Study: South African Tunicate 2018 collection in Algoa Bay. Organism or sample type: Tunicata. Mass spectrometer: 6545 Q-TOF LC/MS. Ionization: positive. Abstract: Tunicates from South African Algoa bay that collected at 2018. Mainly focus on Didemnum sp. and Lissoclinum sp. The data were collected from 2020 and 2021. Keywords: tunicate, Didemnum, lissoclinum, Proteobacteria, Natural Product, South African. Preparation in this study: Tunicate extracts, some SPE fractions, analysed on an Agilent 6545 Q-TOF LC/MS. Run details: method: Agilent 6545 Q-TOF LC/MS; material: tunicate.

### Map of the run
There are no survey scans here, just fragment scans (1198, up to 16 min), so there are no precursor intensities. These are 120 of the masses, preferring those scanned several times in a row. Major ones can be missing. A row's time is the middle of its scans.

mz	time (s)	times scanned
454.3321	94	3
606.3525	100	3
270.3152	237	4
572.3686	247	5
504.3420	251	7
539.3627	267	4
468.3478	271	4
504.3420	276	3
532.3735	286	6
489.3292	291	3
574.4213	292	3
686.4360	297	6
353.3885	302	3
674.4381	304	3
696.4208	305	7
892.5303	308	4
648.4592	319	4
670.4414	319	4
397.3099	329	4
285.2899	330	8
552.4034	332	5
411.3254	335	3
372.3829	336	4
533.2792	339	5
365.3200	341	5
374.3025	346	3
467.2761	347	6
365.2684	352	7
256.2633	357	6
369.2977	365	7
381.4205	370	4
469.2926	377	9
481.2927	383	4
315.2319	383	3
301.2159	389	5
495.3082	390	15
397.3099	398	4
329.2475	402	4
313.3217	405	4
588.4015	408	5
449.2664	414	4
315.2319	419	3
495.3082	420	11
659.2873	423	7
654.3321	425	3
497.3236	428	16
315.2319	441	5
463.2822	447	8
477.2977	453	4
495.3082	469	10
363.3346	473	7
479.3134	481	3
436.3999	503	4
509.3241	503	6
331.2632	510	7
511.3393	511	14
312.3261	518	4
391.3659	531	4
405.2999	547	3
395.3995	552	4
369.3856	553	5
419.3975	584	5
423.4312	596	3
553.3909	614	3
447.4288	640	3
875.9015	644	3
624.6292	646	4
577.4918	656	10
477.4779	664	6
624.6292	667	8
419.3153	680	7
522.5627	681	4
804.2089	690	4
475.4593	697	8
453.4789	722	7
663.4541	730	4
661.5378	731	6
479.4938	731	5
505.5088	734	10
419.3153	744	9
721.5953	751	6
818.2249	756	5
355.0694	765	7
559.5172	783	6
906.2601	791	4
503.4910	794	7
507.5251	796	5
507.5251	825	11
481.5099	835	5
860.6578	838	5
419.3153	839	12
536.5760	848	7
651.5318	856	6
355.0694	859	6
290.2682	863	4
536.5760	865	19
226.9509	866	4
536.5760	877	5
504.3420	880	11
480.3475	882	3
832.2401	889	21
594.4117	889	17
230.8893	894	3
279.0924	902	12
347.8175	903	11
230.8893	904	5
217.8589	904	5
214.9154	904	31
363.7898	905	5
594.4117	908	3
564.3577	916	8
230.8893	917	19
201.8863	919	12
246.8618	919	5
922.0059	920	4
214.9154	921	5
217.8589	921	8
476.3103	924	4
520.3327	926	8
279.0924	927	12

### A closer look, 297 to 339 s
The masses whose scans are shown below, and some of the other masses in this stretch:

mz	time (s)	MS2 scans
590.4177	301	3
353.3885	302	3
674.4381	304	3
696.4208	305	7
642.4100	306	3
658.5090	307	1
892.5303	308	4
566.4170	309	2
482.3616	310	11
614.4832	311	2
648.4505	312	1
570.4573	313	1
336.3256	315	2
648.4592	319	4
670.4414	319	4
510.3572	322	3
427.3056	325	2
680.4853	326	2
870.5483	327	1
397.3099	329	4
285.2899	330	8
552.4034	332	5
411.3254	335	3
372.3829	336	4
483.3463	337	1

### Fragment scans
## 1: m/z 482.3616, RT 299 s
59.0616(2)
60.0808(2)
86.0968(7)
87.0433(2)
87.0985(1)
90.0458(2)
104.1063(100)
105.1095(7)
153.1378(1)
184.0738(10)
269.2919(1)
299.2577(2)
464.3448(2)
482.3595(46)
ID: Lipid LPC O-16:0 (C24H52NO6P, [M+H]+), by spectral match. (ether lysophosphatidylcholine).
Assigned peaks:
- 60.0808 C3H10N+
- 86.0968 C5H12N+
- 104.1063 C5H14NO+
- 482.3595 C24H53NO6P+ precursor

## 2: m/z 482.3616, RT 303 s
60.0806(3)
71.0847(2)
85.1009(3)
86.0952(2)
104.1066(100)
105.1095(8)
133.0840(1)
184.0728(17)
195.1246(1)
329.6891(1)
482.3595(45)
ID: C24H52NO6P, seen as [M+H]+: LPC O-16:0. The isomer PC O-16:0 fits about as well. Compound class: ether lysophosphatidylcholine.
Assigned peaks:
- 60.0806 C3H10N+
- 86.0952 C5H12N+
- 104.1066 C5H14NO+
- 184.0728 C5H15NO4P+
- 482.3595 C24H53NO6P+ precursor

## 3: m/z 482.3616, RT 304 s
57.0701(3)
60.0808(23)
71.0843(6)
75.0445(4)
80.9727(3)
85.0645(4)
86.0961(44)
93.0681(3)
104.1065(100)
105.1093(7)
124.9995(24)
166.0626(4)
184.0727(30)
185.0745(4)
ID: Ion C24H53NO6P+, likely [M+H]+ of C24H52NO6P; structure open. Likely class: Glycerophospholipids.
Assigned peaks:
- 60.0808 C3H10N+
- 71.0843 C5H11+
- 75.0445 C3H7O2+
- 86.0961 C5H12N+
- 104.1065 C5H14NO+
- 124.9995 C2H6O4P+
- 166.0626 C5H13NO3P+
- 184.0727 C5H15NO4P+

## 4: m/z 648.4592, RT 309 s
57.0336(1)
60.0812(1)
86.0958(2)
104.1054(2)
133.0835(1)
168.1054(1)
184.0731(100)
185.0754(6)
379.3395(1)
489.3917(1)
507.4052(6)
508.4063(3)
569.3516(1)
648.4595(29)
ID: PC 26:1, C34H66NO8P, [M+H]+; phosphatidylcholine by its class-specific fragments.
Assigned peaks:
- 184.0731 C5H15NO4P+
- 648.4595 C34H67NO8P+ precursor

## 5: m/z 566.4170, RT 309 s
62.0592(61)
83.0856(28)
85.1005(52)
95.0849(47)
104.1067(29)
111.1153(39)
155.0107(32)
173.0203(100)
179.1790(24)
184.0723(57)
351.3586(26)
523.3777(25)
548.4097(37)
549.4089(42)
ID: Best ion formula, uncertain: C29H61NO7P+. Likely class: Glycerophospholipids.
Assigned peaks:
- 62.0592 C2H8NO+
- 83.0856 C6H11+
- 85.1005 C6H13+
- 95.0849 C7H11+
- 104.1067 C5H14NO+
- 111.1153 C8H15+
- 173.0203 C3H10O6P+
- 179.1790 C13H23+
- 184.0723 C5H15NO4P+
- 351.3586 C24H47O+

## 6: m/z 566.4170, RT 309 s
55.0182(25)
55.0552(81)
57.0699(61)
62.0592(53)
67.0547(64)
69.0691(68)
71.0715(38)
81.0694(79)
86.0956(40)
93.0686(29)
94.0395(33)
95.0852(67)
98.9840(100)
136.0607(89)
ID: Best ion formula, uncertain: C29H61NO7P+. A better scan would help confirm this.
Assigned peaks:
- 55.0182 C3H3O+
- 57.0699 C4H9+
- 62.0592 C2H8NO+
- 67.0547 C5H7+
- 69.0691 C5H9+
- 81.0694 C6H9+
- 86.0956 C5H12N+
- 93.0686 C7H9+
- 95.0852 C7H11+
- 98.9840 H4O4P+
- 136.0607 C4H10NO4+

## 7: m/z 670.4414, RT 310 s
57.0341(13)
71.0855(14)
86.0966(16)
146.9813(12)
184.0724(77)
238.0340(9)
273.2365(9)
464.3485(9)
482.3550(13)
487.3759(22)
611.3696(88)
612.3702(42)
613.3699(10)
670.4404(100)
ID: Comes out with scan 4, and together they fit one molecule, C34H66NO8P, as [M+H]+ there and [M+Na]+ here. The ion is then C34H66NNaO8P+.
Assigned peaks:
- 57.0341 C3H5O+
- 71.0855 C5H11+
- 86.0966 C5H12N+
- 146.9813 C2H5NaO4P+
- 670.4404 C34H66NNaO8P+ precursor

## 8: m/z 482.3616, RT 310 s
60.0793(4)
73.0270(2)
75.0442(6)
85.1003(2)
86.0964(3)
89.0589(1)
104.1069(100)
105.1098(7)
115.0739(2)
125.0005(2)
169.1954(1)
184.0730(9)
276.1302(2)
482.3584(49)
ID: C24H52NO6P, seen as [M+H]+: LPC O-16:0. Compound class: ether lysophosphatidylcholine.
Assigned peaks:
- 75.0442 C3H7O2+
- 85.1003 C6H13+
- 86.0964 C5H12N+
- 104.1069 C5H14NO+
- 184.0730 C5H15NO4P+
- 482.3584 C24H53NO6P+ precursor

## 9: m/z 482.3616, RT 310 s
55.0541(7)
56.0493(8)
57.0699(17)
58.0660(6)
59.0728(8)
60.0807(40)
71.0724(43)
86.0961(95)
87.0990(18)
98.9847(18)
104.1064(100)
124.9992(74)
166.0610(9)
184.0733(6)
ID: Ion C24H53NO6P+, likely [M+H]+ of C24H52NO6P; structure open. Likely class: Glycerophospholipids.
Assigned peaks:
- 55.0541 C4H7+
- 56.0493 C3H6N+
- 57.0699 C4H9+
- 60.0807 C3H10N+
- 86.0961 C5H12N+
- 98.9847 H4O4P+
- 104.1064 C5H14NO+
- 124.9992 C2H6O4P+
- 166.0610 C5H13NO3P+
- 184.0733 C5H15NO4P+

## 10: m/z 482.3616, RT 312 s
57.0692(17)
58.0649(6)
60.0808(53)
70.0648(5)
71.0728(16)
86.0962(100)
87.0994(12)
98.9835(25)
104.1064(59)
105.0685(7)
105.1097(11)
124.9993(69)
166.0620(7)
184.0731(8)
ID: Ion C24H53NO6P+, likely [M+H]+ of C24H52NO6P; structure open. Likely class: Glycerophospholipids.
Assigned peaks:
- 57.0692 C4H9+
- 58.0649 C3H8N+
- 60.0808 C3H10N+
- 70.0648 C4H8N+
- 86.0962 C5H12N+
- 98.9835 H4O4P+
- 104.1064 C5H14NO+
- 105.0685 C8H9+
- 124.9993 C2H6O4P+
- 166.0620 C5H13NO3P+
- 184.0731 C5H15NO4P+

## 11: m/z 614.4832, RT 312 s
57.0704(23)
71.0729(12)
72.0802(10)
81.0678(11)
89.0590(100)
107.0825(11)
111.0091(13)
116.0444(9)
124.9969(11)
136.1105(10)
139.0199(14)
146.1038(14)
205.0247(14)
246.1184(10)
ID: Best ion formula, uncertain: C31H68NO10+.
Structure candidates for C31H64O10 [M+NH4]+, most likely first:
- CCCCCCCCCCCCCOCCOCCOCCOCCOCCOCCOCCOCCOCCO 0.15
- none of these 0.85
Assigned peaks:
- 57.0704 C4H9+
- 89.0590 C4H9O2+

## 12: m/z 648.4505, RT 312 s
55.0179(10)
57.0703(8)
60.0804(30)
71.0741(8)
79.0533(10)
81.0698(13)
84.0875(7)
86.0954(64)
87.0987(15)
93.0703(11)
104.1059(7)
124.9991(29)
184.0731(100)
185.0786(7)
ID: Fragments with one fitting formula: 104.1059 C5H14NO+, 93.0703 C7H9+, 86.0954 C5H12N+, 81.0698 C6H9+, 79.0533 C6H7+, 60.0804 C3H10N+, 57.0703 C4H9+, 55.0179 C3H3O+.

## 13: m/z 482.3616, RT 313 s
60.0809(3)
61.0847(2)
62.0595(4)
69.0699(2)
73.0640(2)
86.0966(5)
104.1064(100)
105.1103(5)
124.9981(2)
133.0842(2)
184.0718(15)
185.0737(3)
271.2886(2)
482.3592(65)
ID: C24H52NO6P, seen as [M+H]+: LPC O-16:0. The isomer PC O-16:0 fits about as well. Belongs to ether lysophosphatidylcholine.
Assigned peaks:
- 60.0809 C3H10N+
- 86.0966 C5H12N+
- 104.1064 C5H14NO+
- 184.0718 C5H15NO4P+
- 482.3592 C24H53NO6P+ precursor

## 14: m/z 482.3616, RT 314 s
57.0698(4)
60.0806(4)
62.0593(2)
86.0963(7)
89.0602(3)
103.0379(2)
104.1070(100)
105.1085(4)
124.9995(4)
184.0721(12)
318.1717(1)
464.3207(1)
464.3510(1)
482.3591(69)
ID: Lipid LPC O-16:0 (C24H52NO6P, [M+H]+), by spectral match. Class: ether lysophosphatidylcholine.
Assigned peaks:
- 57.0698 C4H9+
- 60.0806 C3H10N+
- 86.0963 C5H12N+
- 104.1070 C5H14NO+
- 124.9995 C2H6O4P+
- 184.0721 C5H15NO4P+
- 482.3591 C24H53NO6P+ precursor

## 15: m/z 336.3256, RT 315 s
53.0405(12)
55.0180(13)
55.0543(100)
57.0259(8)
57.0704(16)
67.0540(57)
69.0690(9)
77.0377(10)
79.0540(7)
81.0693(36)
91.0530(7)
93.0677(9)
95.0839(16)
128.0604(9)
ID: The ion is C22H42NO+.
Assigned peaks:
- 55.0180 C3H3O+
- 55.0543 C4H7+
- 57.0704 C4H9+
- 67.0540 C5H7+
- 69.0690 C5H9+
- 77.0377 C6H5+
- 79.0540 C6H7+
- 81.0693 C6H9+
- 91.0530 C7H7+

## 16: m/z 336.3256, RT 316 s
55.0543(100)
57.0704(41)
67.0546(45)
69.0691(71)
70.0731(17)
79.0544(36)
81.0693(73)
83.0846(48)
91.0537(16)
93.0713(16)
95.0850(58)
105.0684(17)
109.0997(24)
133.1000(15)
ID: The ion is C22H42NO+.
Assigned peaks:
- 55.0543 C4H7+
- 57.0704 C4H9+
- 67.0546 C5H7+
- 69.0691 C5H9+
- 79.0544 C6H7+
- 81.0693 C6H9+
- 83.0846 C6H11+
- 91.0537 C7H7+
- 95.0850 C7H11+
- 105.0684 C8H9+
- 109.0997 C8H13+
- 133.1000 C10H13+

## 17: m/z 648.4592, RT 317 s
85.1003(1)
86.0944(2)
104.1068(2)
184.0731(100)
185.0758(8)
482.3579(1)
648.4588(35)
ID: [M+H]+ of PC 26:1, C34H66NO8P (rule-based lipid annotation).
Assigned peaks:
- 184.0731 C5H15NO4P+
- 648.4588 C34H67NO8P+ precursor

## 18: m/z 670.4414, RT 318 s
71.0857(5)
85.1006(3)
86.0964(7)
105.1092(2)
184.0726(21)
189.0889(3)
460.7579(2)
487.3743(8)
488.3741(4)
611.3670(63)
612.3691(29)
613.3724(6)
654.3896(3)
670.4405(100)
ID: Comes out with scan 4, and together they fit one molecule, C34H66NO8P, as [M+H]+ there and [M+Na]+ here. Lipid PC 26:1 (C34H66NO8P, [M+Na]+); chains and positions are not fixed.
Assigned peaks:
- 71.0857 C5H11+
- 85.1006 C6H13+
- 86.0964 C5H12N+
- 611.3670 C31H57NaO8P+ (loss of C3H9N)
- 670.4405 C34H66NNaO8P+ precursor

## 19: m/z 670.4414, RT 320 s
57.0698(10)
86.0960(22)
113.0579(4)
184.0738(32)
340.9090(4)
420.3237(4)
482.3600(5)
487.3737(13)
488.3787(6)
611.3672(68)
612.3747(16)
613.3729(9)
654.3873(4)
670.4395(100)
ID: Elutes with scan 4, and the two masses fit one molecule, C34H66NO8P, as [M+H]+ there and [M+Na]+ here. Lipid PC 26:1 (C34H66NO8P, [M+Na]+); chains and positions are not fixed.
Assigned peaks:
- 57.0698 C4H9+
- 86.0960 C5H12N+
- 420.3237 C22H47NO4P+
- 611.3672 C31H57NaO8P+ (loss of C3H9N)
- 670.4395 C34H66NNaO8P+ precursor

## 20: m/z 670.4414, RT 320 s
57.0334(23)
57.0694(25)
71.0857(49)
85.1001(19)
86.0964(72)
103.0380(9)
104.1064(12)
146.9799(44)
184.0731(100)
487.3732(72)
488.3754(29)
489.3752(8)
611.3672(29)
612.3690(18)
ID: Appears at about the same time as scan 4, and the two masses fit one molecule, C34H66NO8P, as [M+H]+ there and [M+Na]+ here. That would make the ion C34H66NNaO8P+.
Assigned peaks:
- 57.0334 C3H5O+
- 57.0694 C4H9+
- 71.0857 C5H11+
- 85.1001 C6H13+
- 86.0964 C5H12N+
- 103.0380 C4H7O3+
- 104.1064 C5H14NO+
- 611.3672 C31H57NaO8P+ (loss of C3H9N)

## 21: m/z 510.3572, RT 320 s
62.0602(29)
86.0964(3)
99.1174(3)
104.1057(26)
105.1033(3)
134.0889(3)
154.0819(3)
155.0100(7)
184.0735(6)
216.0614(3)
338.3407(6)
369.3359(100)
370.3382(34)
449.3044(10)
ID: The ion is C25H53NO7P+. Likely class: Glycerophospholipids.
Assigned peaks:
- 62.0602 C2H8NO+
- 104.1057 C5H14NO+
- 155.0100 C3H8O5P+
- 338.3407 C22H44NO+
- 369.3359 C23H45O3+

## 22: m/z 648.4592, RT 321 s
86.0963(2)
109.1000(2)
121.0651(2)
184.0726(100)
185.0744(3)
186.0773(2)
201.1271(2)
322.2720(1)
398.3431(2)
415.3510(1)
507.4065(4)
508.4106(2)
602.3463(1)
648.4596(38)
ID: Level 3: PC 26:1 | C34H66NO8P | [M+H]+.
Assigned peaks:
- 184.0726 C5H15NO4P+
- 648.4596 C34H67NO8P+ precursor

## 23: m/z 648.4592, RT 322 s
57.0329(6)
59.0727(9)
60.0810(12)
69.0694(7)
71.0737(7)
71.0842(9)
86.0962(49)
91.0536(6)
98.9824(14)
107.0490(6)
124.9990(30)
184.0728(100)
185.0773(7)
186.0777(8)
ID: PC 26:1, C34H66NO8P, [M+H]+; phosphatidylcholine by its class-specific fragments.
Assigned peaks:
- 57.0329 C3H5O+
- 60.0810 C3H10N+
- 69.0694 C5H9+
- 71.0842 C5H11+
- 86.0962 C5H12N+
- 91.0536 C7H7+
- 107.0490 C7H7O+
- 124.9990 C2H6O4P+
- 184.0728 C5H15NO4P+

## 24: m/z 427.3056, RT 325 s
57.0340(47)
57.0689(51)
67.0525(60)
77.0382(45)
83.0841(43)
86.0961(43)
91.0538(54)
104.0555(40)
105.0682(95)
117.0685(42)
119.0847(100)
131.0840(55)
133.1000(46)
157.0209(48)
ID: Fragments with one fitting formula: 133.1000 C10H13+, 131.0840 C10H11+, 119.0847 C9H11+, 117.0685 C9H9+, 91.0538 C7H7+, 86.0961 C5H12N+, 77.0382 C6H5+, 57.0689 C4H9+, 57.0340 C3H5O+.

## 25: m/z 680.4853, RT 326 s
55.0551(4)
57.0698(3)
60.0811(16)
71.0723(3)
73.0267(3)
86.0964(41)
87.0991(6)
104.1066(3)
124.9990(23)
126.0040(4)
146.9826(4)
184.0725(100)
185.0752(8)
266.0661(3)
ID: Best ion formula, uncertain: C35H71NO9P+. Likely class: Glycerophospholipids.
Assigned peaks:
- 60.0811 C3H10N+
- 86.0964 C5H12N+
- 124.9990 C2H6O4P+
- 184.0725 C5H15NO4P+

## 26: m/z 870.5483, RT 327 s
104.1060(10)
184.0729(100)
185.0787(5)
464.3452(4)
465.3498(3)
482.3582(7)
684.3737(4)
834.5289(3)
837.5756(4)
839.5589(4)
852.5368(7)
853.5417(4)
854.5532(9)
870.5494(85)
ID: Best ion formula, uncertain: C46H81NO12P+.
Structure candidates for C46H81NO12P [M+H]+, most likely first:
- CCCCCC(O)C=CC1C(=O)CC(O)C1CCCCCCC(=O)OCC(COP(=O)(O)OCC[N+](C)(C)C)OC(=O)CCCCCCCCc1oc(CCC)c(C)c1C 0.06
- CCCCCC(O)C=CC1C(=O)CC(O)C1CCCCCCC(=O)OC(COC(=O)CCCCCCCCc1oc(CCC)c(C)c1C)COP(=O)(O)OCC[N+](C)(C)C 0.06
- none of these 0.88
Assigned peaks:
- 104.1060 C5H14NO+
- 184.0729 C5H15NO4P+
- 852.5368 C46H79NO11P+ (loss of H2O)
- 870.5494 C46H81NO12P+ precursor

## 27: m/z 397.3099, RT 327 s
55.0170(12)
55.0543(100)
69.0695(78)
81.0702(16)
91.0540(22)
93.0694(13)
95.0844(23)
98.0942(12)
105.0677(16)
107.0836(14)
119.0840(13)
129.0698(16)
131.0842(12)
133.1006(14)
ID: Best ion formula, uncertain: C27H41O2+.
Structure candidates, most likely first:
- CC(C)CCCC(C)C1CCC2C3C=CC4=CC(=O)C5OC5C4(C)C3CCC12C as [M+H]+ 0.27
- CC(C)CCCC(C)C1CCC2C3C4OC4C4=CC(=O)C=CC4(C)C3CCC12C as [M+H]+ 0.03
- Gitogenin, CC1CCC2(OC1)OC1CC3C4CCC5CC(O)C(O)CC5(C)C4CCC3(C)C1C2C as [M+H-2H2O]+ 0.03
- none of these 0.67
Assigned peaks:
- 55.0170 C3H3O+
- 55.0543 C4H7+
- 69.0695 C5H9+
- 81.0702 C6H9+
- 91.0540 C7H7+
- 93.0694 C7H9+
- 95.0844 C7H11+
- 119.0840 C9H11+
- 129.0698 C10H9+
- 131.0842 C10H11+
- 133.1006 C10H13+

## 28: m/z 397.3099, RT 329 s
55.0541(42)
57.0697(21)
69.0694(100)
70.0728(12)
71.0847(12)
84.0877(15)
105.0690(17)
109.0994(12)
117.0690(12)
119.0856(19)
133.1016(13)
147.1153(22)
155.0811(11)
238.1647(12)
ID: The ion is C27H41O2+.
Structure candidates for C27H40O2 [M+H]+, most likely first:
- CC(C)CCCC(C)C1CCC2C3C=CC4=CC(=O)C5OC5C4(C)C3CCC12C 0.15
- CC1CCC(c2ccc(OC(=O)C3CCC(C4CCC(C)CC4)CC3)cc2)CC1 0.04
- none of these 0.81
Assigned peaks:
- 55.0541 C4H7+
- 57.0697 C4H9+
- 69.0694 C5H9+
- 71.0847 C5H11+
- 105.0690 C8H9+
- 117.0690 C9H9+
- 119.0856 C9H11+
- 147.1153 C11H15+

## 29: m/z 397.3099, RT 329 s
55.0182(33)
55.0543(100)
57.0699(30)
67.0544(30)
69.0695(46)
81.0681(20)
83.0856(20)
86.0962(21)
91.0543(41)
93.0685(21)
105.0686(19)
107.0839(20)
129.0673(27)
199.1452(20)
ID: Fragments with one fitting formula: 105.0686 C8H9+, 93.0685 C7H9+, 91.0543 C7H7+, 86.0962 C5H12N+, 83.0856 C6H11+, 69.0695 C5H9+, 67.0544 C5H7+, 57.0699 C4H9+, 55.0543 C4H7+, 55.0182 C3H3O+.

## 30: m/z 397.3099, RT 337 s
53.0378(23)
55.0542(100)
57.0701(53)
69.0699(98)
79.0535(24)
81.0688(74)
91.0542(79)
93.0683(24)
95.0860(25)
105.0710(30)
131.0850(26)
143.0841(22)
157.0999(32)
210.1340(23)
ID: Ion C27H41O2+, likely [M+H]+ of C27H40O2; structure open.
Structure candidates for C27H40O2 [M+H]+, most likely first:
- CC(C)CCCC(C)C1CCC2C3C=CC4=CC(=O)C5OC5C4(C)C3CCC12C 0.38
- CC(C)CCCC(C)C1CCC2C3C4OC4C4=CC(=O)C=CC4(C)C3CCC12C 0.04
- none of these 0.58
Assigned peaks:
- 53.0378 C4H5+
- 55.0542 C4H7+
- 57.0701 C4H9+
- 69.0699 C5H9+
- 79.0535 C6H7+
- 81.0688 C6H9+
- 91.0542 C7H7+
- 95.0860 C7H11+
- 131.0850 C10H11+
- 143.0841 C11H11+
- 157.0999 C12H13+

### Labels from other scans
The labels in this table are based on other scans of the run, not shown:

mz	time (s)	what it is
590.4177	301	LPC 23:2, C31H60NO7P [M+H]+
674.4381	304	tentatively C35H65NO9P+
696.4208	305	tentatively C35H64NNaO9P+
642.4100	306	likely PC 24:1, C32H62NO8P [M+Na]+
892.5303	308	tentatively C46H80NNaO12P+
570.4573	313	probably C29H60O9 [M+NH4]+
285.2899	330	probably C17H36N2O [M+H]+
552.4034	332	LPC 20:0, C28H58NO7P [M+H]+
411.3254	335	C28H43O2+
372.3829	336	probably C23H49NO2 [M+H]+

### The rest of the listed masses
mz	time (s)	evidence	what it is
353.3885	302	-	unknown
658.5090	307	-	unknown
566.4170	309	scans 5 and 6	tentatively C29H61NO7P+
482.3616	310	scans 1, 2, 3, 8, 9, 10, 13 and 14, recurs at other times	putatively LPC O-16:0, C24H52NO6P [M+H]+ (perhaps background, or a peak's tail)
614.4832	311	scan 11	tentatively C31H68NO10+
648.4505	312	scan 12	unknown
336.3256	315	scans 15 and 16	C22H42NO+
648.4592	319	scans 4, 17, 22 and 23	PC 26:1, C34H66NO8P [M+H]+
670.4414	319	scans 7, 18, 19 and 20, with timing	probably [M+Na]+ of the molecule that gives 648.4592 (PC 26:1)
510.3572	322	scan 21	C25H53NO7P+
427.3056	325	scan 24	unknown
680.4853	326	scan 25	tentatively C35H71NO9P+
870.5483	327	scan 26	tentatively C46H81NO12P+
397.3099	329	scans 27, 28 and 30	probably C27H40O2 [M+H]+
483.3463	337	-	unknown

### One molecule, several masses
- At 319 s, 2 masses probably come from one molecule, PC 26:1 (C34H66NO8P): 648.4592 [M+H]+ and 670.4414 [M+Na]+.